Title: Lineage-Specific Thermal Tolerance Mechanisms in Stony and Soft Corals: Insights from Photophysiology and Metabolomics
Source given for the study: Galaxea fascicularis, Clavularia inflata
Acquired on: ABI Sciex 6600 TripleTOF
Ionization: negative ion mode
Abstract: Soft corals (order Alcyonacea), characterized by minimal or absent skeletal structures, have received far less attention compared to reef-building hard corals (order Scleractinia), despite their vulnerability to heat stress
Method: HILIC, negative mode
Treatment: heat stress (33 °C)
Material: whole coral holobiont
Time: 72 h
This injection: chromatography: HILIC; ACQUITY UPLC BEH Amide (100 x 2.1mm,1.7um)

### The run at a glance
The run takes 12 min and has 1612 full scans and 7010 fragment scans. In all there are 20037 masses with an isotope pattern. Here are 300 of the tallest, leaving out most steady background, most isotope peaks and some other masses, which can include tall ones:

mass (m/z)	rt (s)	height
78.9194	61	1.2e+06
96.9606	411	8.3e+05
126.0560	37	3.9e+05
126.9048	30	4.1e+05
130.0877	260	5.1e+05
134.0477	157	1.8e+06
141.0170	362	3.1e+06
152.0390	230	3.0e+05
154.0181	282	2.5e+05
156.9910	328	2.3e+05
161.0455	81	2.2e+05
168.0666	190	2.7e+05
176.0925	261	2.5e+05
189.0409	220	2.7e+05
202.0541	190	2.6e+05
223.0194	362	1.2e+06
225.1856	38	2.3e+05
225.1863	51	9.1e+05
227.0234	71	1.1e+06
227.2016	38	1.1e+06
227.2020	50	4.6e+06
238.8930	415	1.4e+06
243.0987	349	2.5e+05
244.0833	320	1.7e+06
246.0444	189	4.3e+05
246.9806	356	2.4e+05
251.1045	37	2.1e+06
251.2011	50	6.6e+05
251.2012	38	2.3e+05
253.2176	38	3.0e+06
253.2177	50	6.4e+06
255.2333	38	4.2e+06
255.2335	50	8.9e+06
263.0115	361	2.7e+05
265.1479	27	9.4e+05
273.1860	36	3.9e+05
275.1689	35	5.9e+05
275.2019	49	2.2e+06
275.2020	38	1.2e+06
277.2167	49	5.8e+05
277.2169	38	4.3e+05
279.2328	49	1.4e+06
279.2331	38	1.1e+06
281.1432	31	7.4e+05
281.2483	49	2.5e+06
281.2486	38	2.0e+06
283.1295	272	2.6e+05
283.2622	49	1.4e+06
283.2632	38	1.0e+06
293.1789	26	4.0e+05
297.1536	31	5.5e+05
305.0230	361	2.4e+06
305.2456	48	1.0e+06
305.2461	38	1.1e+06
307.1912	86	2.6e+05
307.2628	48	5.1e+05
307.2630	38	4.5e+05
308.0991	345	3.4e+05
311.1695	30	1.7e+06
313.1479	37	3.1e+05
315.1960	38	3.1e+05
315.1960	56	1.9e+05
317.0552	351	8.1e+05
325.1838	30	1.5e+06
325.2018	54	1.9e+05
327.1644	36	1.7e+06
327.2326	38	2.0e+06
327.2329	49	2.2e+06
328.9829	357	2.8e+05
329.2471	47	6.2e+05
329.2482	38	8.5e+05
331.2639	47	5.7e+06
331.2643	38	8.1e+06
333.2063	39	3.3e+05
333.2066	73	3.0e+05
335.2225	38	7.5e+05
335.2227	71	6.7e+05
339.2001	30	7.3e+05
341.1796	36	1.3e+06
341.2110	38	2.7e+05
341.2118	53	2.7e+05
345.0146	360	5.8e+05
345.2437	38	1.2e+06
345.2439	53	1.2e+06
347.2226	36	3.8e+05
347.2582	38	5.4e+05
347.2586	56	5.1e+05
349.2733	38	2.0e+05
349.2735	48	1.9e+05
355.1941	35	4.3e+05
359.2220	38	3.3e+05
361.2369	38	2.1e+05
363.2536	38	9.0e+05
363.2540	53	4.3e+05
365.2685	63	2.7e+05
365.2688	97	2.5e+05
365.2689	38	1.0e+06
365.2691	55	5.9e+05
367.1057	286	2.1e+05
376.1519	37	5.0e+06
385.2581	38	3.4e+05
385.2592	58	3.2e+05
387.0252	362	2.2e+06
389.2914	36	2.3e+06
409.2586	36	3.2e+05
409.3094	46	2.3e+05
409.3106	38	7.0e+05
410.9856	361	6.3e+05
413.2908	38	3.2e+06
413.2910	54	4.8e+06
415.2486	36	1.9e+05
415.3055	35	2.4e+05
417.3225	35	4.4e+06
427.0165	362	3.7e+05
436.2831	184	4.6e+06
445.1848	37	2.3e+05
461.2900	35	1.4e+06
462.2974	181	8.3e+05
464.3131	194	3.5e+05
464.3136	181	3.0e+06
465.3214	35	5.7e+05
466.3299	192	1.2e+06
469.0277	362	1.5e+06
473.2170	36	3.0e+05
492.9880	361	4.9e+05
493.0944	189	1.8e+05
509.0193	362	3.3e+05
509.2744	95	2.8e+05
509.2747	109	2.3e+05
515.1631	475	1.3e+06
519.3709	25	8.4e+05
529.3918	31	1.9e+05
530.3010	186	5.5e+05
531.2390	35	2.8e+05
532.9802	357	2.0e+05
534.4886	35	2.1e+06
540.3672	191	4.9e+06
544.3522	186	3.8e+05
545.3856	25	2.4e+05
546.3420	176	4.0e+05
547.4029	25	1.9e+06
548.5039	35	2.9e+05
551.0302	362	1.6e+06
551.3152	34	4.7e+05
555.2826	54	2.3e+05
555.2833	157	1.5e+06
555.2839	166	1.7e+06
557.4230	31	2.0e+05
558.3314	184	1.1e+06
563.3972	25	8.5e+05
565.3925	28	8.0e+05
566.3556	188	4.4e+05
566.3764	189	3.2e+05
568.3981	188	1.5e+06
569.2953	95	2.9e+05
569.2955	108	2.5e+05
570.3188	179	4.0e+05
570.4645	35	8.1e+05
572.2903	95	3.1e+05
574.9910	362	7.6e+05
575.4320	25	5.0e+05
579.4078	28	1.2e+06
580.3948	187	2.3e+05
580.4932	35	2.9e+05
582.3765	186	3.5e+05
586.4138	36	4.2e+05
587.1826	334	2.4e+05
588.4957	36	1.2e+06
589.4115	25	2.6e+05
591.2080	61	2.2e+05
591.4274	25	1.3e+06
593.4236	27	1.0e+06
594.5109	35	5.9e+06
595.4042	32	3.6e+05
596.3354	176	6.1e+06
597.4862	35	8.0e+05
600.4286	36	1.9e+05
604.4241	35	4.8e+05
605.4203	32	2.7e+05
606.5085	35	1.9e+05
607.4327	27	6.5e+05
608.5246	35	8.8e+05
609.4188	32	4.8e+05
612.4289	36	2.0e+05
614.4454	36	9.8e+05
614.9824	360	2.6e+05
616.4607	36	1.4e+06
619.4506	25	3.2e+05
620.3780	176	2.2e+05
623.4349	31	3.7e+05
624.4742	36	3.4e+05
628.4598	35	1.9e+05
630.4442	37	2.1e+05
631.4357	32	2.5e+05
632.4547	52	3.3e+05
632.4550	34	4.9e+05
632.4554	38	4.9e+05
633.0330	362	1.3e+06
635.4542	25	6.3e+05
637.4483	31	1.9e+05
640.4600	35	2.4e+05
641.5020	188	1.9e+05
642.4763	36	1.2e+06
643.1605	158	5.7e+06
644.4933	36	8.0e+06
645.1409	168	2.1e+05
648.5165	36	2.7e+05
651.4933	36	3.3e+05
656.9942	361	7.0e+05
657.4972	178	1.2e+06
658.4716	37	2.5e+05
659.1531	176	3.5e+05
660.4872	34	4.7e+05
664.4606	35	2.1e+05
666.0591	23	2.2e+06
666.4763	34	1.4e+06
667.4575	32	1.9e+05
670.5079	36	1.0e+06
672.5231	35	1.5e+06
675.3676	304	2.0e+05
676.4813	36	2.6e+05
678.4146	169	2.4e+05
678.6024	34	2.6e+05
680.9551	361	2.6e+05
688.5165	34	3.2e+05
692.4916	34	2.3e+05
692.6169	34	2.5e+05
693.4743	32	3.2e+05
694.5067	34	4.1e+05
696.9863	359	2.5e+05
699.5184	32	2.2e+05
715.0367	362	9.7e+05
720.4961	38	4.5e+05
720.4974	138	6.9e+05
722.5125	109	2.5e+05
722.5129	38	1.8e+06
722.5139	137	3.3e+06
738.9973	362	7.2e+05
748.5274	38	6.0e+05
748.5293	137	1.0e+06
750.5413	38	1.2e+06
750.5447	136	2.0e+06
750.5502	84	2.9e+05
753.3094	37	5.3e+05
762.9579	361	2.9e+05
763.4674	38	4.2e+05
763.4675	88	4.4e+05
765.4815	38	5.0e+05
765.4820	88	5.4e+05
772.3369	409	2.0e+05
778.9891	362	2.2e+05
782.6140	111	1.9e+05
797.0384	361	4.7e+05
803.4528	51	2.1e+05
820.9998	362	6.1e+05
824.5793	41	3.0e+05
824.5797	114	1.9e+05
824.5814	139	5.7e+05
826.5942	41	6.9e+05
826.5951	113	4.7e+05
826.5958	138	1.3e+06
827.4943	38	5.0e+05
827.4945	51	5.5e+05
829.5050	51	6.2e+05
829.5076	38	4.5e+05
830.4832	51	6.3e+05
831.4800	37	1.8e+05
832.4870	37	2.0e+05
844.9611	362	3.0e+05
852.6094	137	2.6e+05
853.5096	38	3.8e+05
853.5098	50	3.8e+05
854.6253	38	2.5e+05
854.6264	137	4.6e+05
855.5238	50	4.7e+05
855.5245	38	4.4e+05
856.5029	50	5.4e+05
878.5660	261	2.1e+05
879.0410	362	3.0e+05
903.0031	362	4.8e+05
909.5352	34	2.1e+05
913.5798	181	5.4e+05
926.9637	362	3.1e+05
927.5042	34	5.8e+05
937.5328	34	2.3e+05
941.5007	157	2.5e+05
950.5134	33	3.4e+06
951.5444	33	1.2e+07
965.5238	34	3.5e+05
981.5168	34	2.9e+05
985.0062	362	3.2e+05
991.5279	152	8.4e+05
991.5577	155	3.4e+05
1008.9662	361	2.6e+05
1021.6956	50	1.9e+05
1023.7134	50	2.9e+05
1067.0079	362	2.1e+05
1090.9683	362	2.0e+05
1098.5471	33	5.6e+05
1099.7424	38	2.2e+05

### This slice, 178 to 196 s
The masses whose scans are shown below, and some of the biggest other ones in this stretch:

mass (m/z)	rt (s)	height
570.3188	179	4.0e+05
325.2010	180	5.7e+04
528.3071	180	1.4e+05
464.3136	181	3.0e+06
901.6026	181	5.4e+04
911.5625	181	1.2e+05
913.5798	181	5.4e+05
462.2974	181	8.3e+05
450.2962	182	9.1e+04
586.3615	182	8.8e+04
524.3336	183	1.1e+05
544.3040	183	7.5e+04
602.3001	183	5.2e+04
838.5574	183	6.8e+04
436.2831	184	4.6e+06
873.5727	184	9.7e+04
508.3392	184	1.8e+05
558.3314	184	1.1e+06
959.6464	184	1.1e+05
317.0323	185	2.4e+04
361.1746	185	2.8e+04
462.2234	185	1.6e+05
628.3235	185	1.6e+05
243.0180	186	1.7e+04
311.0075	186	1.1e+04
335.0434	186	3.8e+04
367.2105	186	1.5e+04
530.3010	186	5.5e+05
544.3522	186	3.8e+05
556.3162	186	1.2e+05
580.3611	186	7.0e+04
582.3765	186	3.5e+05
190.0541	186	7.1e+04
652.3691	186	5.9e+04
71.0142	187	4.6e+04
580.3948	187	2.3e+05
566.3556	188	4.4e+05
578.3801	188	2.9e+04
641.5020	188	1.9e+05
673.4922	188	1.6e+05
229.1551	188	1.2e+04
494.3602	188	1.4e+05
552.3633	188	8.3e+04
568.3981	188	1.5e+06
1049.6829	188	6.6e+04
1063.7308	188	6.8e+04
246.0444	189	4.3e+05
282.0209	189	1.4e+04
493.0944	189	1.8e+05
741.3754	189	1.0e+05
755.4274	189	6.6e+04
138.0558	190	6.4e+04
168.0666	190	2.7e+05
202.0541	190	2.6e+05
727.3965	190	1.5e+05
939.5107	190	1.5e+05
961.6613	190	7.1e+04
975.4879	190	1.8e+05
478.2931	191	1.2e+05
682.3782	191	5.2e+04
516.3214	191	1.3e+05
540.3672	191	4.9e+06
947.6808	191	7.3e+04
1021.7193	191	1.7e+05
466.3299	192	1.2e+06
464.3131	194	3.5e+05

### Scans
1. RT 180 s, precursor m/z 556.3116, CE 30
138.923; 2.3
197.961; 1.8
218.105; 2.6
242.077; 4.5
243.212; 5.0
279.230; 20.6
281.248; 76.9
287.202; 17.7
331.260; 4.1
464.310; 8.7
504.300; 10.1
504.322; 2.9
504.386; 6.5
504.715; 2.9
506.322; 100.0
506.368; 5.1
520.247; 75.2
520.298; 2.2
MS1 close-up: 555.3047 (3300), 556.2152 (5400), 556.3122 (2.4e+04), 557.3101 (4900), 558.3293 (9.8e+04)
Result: Likely the lipid LPC 18:1 (C26H52NO7P, [M+Cl]-). A better scan would help confirm this.
Annotated peaks:
- 464.310 C24H48ClNO3P- (C2H4O4 lost)
- 287.202 C19H27O2-
- 281.248 C18H33O2-
- 243.212 C18H27-

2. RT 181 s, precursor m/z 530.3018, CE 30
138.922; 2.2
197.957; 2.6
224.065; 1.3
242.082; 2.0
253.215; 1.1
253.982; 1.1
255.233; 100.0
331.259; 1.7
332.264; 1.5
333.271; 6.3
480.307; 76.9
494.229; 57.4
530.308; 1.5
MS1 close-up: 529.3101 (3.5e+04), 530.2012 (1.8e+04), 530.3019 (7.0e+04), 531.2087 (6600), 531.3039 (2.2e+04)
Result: Likely the lipid LPC 16:0 (C24H50NO7P, [M+Cl]-).
Annotated peaks:
- 255.233 C16H31O2-

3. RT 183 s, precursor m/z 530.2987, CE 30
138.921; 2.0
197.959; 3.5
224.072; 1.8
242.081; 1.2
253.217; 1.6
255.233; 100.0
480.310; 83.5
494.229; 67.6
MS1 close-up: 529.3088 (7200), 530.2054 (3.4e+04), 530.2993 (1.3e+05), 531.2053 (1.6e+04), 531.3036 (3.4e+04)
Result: Likely the lipid LPC 16:0 (C24H50NO7P, [M+Cl]-).

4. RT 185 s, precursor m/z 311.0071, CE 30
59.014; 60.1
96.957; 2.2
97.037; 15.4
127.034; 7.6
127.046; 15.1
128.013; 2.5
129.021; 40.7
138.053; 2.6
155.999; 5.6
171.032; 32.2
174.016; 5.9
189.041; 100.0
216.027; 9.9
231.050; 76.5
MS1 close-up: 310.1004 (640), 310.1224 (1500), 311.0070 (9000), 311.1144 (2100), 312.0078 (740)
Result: Neutral losses: SO3 to 231.050. Fragments with one fitting formula: 59.014 C2H3O2-.

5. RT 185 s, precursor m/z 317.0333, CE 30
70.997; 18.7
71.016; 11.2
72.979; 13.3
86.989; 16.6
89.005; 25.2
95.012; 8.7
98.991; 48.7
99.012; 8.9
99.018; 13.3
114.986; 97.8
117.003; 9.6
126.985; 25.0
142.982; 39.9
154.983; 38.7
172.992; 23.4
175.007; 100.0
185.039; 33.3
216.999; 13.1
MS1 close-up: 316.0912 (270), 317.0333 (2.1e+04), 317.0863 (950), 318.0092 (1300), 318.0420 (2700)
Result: Unknown.

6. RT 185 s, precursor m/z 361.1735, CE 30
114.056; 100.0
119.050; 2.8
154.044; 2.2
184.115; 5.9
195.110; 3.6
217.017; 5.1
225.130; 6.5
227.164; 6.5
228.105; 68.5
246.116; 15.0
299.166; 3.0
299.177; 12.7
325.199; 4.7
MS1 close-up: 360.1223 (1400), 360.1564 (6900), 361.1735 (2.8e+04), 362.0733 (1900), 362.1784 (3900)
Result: Ion formula probably C19H25N2O5-. A better scan would help confirm this.
Annotated peaks:
- 299.177 C18H23N2O2- (CH2O3 lost)
- 246.116 C17H14N2-•
- 114.056 C5H8NO2-

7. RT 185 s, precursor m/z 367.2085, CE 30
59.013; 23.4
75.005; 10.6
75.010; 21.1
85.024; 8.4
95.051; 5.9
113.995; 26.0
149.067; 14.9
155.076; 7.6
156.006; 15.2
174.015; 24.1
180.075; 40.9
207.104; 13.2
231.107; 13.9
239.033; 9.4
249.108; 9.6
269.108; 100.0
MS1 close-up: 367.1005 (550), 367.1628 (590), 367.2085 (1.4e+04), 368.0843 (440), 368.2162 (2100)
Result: Fragments with one fitting formula: 95.051 C6H7O-, 59.013 C2H3O2-.

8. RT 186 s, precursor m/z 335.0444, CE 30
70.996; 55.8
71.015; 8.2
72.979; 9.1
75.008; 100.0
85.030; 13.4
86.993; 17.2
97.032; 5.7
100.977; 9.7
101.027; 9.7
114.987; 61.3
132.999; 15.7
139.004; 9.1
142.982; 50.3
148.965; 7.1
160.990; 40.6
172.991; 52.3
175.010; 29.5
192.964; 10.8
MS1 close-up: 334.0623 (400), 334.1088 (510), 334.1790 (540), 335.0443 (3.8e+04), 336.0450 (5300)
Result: Neutral losses: C6H10O5 to 172.991. Fragments with one fitting formula: 85.030 C4H5O2-, 75.008 C2H3O3-.

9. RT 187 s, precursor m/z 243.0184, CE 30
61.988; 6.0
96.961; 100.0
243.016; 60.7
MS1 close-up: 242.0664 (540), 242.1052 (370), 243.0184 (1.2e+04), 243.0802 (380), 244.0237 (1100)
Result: C6H11O8S-; most likely C6H12O8S as [M-H]-. No structure assigned.
Annotated peaks:
- 243.016 C6H11O8S- precursor
- 96.961 HO4S- (C6H10O4 lost)
Structure candidates for C6H12O8S [M-H]-, most likely first:
- CC1OC(OS(=O)(=O)O)C(O)C(O)C1O: 0.12
- CC1OC(O)C(O)C(OS(=O)(=O)O)C1O: 0.07
- [(2S)-3,4,5-trihydroxyoxan-2-yl]methyl hydrogen sulfate, O=S(=O)(O)OCC1OCC(O)C(O)C1O: 0.06
- CC(OS(=O)(=O)O)C(O)C(O)C(O)C=O: 0.05
- not listed: 0.70

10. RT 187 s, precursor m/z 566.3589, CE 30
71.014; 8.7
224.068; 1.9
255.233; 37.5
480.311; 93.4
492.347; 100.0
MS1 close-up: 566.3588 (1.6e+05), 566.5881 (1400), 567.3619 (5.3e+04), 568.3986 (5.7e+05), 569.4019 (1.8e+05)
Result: Candidate ion formulas, none certain: C31H53NO6P-, score 0.81; C33H48N3O5-, score 0.13. The first would be C31H54NO6P as [M-H]-. If C31H53NO6P-: peaks explained: 255.233 C16H31O2-, 71.014 C3H3O2-.

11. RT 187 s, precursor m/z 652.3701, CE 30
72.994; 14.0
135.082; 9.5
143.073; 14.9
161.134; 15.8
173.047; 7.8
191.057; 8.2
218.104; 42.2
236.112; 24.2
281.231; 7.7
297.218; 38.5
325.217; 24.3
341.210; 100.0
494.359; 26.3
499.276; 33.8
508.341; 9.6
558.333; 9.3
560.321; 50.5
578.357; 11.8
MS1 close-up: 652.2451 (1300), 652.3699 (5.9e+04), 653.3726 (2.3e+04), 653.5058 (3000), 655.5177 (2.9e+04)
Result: Fragments with one fitting formula: 161.134 C12H17-, 135.082 C9H11O-, 72.994 C2HO3-.

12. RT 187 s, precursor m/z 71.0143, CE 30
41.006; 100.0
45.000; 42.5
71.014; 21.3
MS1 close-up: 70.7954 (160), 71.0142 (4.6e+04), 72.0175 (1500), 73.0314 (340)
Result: Ion formula C3H3O2-; adduct and structure open. Possibly formed in the source.

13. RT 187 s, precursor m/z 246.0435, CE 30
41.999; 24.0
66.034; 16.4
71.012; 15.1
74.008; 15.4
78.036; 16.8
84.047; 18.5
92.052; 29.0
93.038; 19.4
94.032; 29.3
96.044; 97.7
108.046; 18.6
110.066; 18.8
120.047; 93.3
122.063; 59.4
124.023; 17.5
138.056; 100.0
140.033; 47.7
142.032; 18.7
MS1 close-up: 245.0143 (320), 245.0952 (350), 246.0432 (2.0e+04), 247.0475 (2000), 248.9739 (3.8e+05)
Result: Ion formula probably C9H12NO5S-. Another ion of the same compound would help confirm this.

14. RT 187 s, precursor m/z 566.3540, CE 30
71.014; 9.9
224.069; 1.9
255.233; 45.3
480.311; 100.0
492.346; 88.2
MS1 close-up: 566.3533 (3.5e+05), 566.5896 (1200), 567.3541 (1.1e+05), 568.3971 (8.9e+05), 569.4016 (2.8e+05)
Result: Fragments with one fitting formula: 71.014 C3H3O2-.

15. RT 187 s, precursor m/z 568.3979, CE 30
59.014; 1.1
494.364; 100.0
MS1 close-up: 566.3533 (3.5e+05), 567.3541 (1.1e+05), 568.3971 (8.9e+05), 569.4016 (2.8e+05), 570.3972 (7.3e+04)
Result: C28H59NO8P-; most likely C26H56NO6P as [M+CH3COO]-. No structure assigned. Likely class: Glycerophospholipids.
Annotated peaks:
- 494.364 C25H53NO6P- (C3H6O2 lost)

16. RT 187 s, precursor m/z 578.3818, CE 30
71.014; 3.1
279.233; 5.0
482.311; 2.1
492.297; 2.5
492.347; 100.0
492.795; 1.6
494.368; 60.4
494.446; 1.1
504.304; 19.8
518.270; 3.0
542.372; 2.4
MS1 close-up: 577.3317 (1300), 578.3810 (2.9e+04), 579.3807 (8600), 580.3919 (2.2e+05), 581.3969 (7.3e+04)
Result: C29H57NO8P-; most likely C29H58NO8P as [M-H]-. No structure assigned. Likely class: Glycerophospholipids.
Annotated peaks:
- 492.347 C25H51NO6P- (C4H6O2 lost)
- 279.233 C18H31O2-

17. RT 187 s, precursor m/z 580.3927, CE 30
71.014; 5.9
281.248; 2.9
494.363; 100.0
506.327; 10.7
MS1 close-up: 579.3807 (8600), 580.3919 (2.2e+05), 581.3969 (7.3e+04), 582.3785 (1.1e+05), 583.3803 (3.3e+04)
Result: Ion formula probably C29H57NO8P-. The selected precursor is its M+2 isotope peak.

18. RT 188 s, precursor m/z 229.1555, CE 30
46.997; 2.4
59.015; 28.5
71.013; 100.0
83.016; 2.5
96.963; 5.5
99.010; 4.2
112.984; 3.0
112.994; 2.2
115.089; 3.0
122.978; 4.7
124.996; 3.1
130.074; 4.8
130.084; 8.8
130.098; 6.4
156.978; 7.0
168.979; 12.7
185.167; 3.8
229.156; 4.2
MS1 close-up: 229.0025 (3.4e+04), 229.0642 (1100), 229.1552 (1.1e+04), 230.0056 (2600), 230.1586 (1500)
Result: C11H21N2O3-; most likely C11H22N2O3 as [M-H]-. No structure assigned. A better scan would help confirm this. The spectrum may be mixed.
Annotated peaks:
- 229.156 C11H21N2O3- precursor
- 99.010 C4H3O3- (C7H18N2 lost)
- 71.013 C3H3O2- (C8H18N2O lost)
- 59.015 C2H3O2- (C9H18N2O lost)
Structure candidates for C11H22N2O3 [M-H]-, most likely first:
- Valylleucine, CC(C)CC(NC(=O)C(N)C(C)C)C(=O)O: 0.17
- ValylIsoleucine, CCC(C)C(NC(=O)C(N)C(C)C)C(=O)O: 0.09
- not listed: 0.74

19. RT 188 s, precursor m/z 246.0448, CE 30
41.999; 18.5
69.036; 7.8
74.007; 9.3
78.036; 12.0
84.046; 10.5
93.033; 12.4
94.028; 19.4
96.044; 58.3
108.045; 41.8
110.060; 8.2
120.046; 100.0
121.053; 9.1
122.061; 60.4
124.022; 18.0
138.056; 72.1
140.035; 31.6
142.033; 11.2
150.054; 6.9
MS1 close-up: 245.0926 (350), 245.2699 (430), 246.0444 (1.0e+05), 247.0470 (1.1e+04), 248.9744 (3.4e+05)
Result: C9H12NO5S-; most likely C9H13NO5S as [M-H]-. No structure assigned.
Annotated peaks:
- 142.033 C6H8NOS- (C3H4O4 lost)
- 140.035 C6H6NO3- (C3H6O2S lost)
- 138.056 C7H8NO2- (C2H4O3S lost)
- 124.022 C6H6NS- (C3H6O5 lost)
- 122.061 C7H8NO- (C2H4O4S lost)
- 120.046 C7H6NO- (C2H6O4S lost)
- 110.060 C6H8NO- (C3H4O4S lost)
- 108.045 C6H6NO- (C3H6O4S lost)
- 96.044 C5H6NO- (C4H6O4S lost)
- 84.046 C4H6NO- (C5H6O4S lost)
- 74.007 C2H4NS- (C7H8O5 lost)
- 69.036 C4H5O- (C5H7NO4S lost)
- 41.999 CNO-

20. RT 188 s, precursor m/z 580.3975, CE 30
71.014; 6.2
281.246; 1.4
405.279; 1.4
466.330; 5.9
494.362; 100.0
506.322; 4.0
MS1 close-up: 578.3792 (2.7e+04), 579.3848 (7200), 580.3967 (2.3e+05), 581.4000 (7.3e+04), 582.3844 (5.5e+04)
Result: Candidate ion formulas, none certain: C29H59NO8P-, score 0.90. If C29H59NO8P-: assigned ions: 506.322 C25H49NO7P-, 494.362 C25H53NO6P-, 466.330 C23H49NO6P-, 71.014 C3H3O2-.

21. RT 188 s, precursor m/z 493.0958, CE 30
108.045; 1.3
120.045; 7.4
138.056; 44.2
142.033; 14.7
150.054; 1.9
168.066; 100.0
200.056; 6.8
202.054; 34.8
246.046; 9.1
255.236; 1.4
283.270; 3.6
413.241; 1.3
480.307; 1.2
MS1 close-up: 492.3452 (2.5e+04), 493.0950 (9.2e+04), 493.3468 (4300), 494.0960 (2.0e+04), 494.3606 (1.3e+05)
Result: Ion formula probably C18H25N2O10S2-.
Annotated peaks:
- 202.054 C8H12NO3S-
- 168.066 C8H10NO3-
- 142.033 C6H8NOS-
- 138.056 C7H8NO2-
- 120.045 C7H6NO-

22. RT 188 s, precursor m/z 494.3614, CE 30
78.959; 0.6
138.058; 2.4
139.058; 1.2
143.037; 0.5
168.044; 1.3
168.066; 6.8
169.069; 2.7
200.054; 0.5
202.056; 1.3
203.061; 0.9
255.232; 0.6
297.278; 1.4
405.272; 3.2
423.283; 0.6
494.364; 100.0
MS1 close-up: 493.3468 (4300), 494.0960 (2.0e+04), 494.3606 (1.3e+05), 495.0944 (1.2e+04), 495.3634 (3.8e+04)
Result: Appears at about the same time as scan 15, which has this ion among its fragments, so it may be a piece formed before the scan. Without that clue: Ion formula probably C25H53NO6P-. Another ion of the same compound would help confirm this.

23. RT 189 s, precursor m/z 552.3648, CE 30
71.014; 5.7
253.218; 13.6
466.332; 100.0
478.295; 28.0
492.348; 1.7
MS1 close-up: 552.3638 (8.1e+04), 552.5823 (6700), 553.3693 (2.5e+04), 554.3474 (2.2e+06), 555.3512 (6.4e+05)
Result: Ion formula probably C27H55NO8P-. Another ion of the same compound would help confirm this.
Annotated peaks:
- 478.295 C23H45NO7P- (C4H10O lost)
- 466.332 C23H49NO6P- (C4H6O2 lost)
- 253.218 C16H29O2-
- 71.014 C3H3O2-

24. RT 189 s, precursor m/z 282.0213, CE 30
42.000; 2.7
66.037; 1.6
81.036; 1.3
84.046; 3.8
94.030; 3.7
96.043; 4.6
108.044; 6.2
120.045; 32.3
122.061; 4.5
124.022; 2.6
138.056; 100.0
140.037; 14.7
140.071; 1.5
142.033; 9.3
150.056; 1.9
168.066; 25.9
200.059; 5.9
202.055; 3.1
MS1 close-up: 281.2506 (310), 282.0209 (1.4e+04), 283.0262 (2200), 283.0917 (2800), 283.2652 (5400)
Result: Comes out with scan 19, and together they fit one molecule, C9H13NO5S, as [M-H]- there and [M+Cl]- here. That would make the ion C9H13ClNO5S-.
Annotated peaks:
- 168.066 C8H10NO3- (CH3ClO2S lost)
- 142.033 C6H8NOS- (C3H5ClO4 lost)
- 138.056 C7H8NO2- (C2H5ClO3S lost)
- 122.061 C7H8NO- (C2H5ClO4S lost)
- 120.045 C7H6NO-
- 108.044 C6H6NO- (C3H7ClO4S lost)

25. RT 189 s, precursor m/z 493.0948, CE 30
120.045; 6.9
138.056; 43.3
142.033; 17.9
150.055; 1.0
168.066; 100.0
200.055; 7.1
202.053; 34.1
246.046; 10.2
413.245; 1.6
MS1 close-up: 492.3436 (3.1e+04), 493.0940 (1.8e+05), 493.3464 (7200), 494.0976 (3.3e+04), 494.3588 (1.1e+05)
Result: Ion formula probably C18H25N2O10S2-.
Annotated peaks:
- 202.053 C8H12NO3S-
- 168.066 C8H10NO3-
- 142.033 C6H8NOS-
- 138.056 C7H8NO2-
- 120.045 C7H6NO-

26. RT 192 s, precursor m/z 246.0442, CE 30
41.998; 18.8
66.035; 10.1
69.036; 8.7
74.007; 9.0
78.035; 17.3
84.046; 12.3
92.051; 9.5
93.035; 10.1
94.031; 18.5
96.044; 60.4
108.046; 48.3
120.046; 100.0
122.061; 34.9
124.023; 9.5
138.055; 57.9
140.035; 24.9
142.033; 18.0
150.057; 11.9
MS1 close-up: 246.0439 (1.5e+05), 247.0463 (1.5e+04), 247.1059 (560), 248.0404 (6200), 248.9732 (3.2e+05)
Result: C9H12NO5S-; most likely C9H13NO5S as [M-H]-. No structure assigned.
Annotated peaks:
- 150.057 C8H8NO2- (CH4O3S lost)
- 142.033 C6H8NOS- (C3H4O4 lost)
- 140.035 C6H6NO3- (C3H6O2S lost)
- 138.055 C7H8NO2- (C2H4O3S lost)
- 124.023 C6H6NS- (C3H6O5 lost)
- 122.061 C7H8NO- (C2H4O4S lost)
- 120.046 C7H6NO- (C2H6O4S lost)
- 108.046 C6H6NO- (C3H6O4S lost)
- 94.031 C5H4NO- (C4H8O4S lost)
- 93.035 C6H5O- (C3H7NO4S lost)
- 92.051 C6H6N- (C3H6O5S lost)
- 84.046 C4H6NO- (C5H6O4S lost)
- 78.035 C5H4N- (C4H8O5S lost)
- 74.007 C2H4NS- (C7H8O5 lost)
- 69.036 C4H5O- (C5H7NO4S lost)
- 66.035 C4H4N- (C5H8O5S lost)
- 41.998 CNO-

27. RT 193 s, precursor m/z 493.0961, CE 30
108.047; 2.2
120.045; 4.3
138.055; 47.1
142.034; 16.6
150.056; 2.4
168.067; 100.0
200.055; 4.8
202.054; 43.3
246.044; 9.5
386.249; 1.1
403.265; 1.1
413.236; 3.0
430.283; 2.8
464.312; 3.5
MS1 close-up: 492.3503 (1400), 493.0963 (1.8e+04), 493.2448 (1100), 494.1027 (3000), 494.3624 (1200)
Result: Ion formula probably C18H25N2O10S2-.
Annotated peaks:
- 246.044 C9H12NO5S-
- 202.054 C8H12NO3S-
- 200.055 C8H10NO5-
- 168.067 C8H10NO3-
- 142.034 C6H8NOS-
- 138.055 C7H8NO2-
- 120.045 C7H6NO-

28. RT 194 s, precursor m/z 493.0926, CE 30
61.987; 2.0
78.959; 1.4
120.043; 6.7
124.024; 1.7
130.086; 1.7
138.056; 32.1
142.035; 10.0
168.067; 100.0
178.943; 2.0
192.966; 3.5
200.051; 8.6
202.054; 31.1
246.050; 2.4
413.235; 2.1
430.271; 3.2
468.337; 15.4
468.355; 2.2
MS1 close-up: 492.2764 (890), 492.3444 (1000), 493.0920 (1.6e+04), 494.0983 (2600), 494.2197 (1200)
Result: Ion formula probably C18H25N2O10S2-.
Annotated peaks:
- 202.054 C8H12NO3S-
- 168.067 C8H10NO3-
- 142.035 C2H8NO6-
- 138.056 C7H8NO2-

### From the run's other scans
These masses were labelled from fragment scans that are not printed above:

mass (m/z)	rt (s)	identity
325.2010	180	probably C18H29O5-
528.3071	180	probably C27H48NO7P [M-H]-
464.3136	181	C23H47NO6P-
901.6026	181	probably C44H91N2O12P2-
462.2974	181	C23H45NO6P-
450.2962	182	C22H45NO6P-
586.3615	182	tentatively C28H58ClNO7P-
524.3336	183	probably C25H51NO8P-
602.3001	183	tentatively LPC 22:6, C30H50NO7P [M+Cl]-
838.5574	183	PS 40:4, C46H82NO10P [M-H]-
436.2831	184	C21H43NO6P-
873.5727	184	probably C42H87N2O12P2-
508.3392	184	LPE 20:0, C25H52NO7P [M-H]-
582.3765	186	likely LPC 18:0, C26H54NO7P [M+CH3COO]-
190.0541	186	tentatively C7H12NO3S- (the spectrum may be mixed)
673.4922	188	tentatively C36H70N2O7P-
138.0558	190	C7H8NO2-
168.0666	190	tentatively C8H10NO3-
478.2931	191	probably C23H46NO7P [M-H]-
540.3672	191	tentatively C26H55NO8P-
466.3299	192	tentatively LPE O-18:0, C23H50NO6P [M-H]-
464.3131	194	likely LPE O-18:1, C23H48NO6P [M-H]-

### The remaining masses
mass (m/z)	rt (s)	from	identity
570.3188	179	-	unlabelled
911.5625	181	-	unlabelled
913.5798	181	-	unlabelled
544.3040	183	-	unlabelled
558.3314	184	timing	probably [M+Cl]- of the molecule that gives 582.3765 (likely LPC 18:0)
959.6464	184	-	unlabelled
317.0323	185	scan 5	unlabelled
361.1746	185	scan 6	tentatively C19H25N2O5-
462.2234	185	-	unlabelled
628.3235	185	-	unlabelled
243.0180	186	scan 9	probably C6H12O8S [M-H]-
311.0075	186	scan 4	unlabelled
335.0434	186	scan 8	unlabelled
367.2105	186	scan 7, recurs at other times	unlabelled (perhaps background, or a peak's tail)
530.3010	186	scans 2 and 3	likely LPC 16:0, C24H50NO7P [M+Cl]-
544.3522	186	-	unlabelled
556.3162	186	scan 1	likely LPC 18:1, C26H52NO7P [M+Cl]-
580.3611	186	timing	probably [M+CH3COO]- of the molecule that gives 556.3162 (likely LPC 18:1)
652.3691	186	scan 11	unlabelled
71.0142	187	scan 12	probably C3H3O2-
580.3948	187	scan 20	unlabelled
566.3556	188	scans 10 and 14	unlabelled
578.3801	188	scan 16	probably C29H58NO8P [M-H]-
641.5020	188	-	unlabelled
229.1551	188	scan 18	probably C11H22N2O3 [M-H]- (the spectrum may be mixed)
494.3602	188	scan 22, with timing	C25H53NO6P-, probably an in-source fragment of the molecule that gives 568.3981 (C26H56NO6P)
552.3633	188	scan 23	tentatively C27H55NO8P-
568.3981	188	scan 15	probably C26H56NO6P [M+CH3COO]-
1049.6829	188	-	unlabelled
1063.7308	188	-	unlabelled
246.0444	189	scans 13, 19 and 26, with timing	probably [M-H]- of the molecule that gives 282.0209 (C9H13NO5S)
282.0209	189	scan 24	probably C9H13NO5S [M+Cl]-
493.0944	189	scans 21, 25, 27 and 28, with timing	probably [2M-H]- of the molecule that gives 282.0209 (C9H13NO5S)
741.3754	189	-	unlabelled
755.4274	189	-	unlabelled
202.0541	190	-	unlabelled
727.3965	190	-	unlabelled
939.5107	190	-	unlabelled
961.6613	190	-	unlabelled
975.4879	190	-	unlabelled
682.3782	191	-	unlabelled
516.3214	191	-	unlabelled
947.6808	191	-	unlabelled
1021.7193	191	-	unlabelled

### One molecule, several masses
- At 186 s, 2 masses probably come from one molecule, likely LPC 18:1 (C26H52NO7P): 556.3162 [M+Cl]- and 580.3611 [M+CH3COO]-.
- At 186 s, 2 masses probably come from one molecule, likely LPC 18:0 (C26H54NO7P): 582.3765 [M+CH3COO]- and 558.3314 [M+Cl]-.
- At 188 s, 2 masses probably come from one molecule, C26H56NO6P: 568.3981 [M+CH3COO]- and 494.3602 fragment.
- At 189 s, 3 masses probably come from one molecule, C9H13NO5S: 282.0209 [M+Cl]-, 246.0444 [M-H]- and 493.0944 [2M-H]-.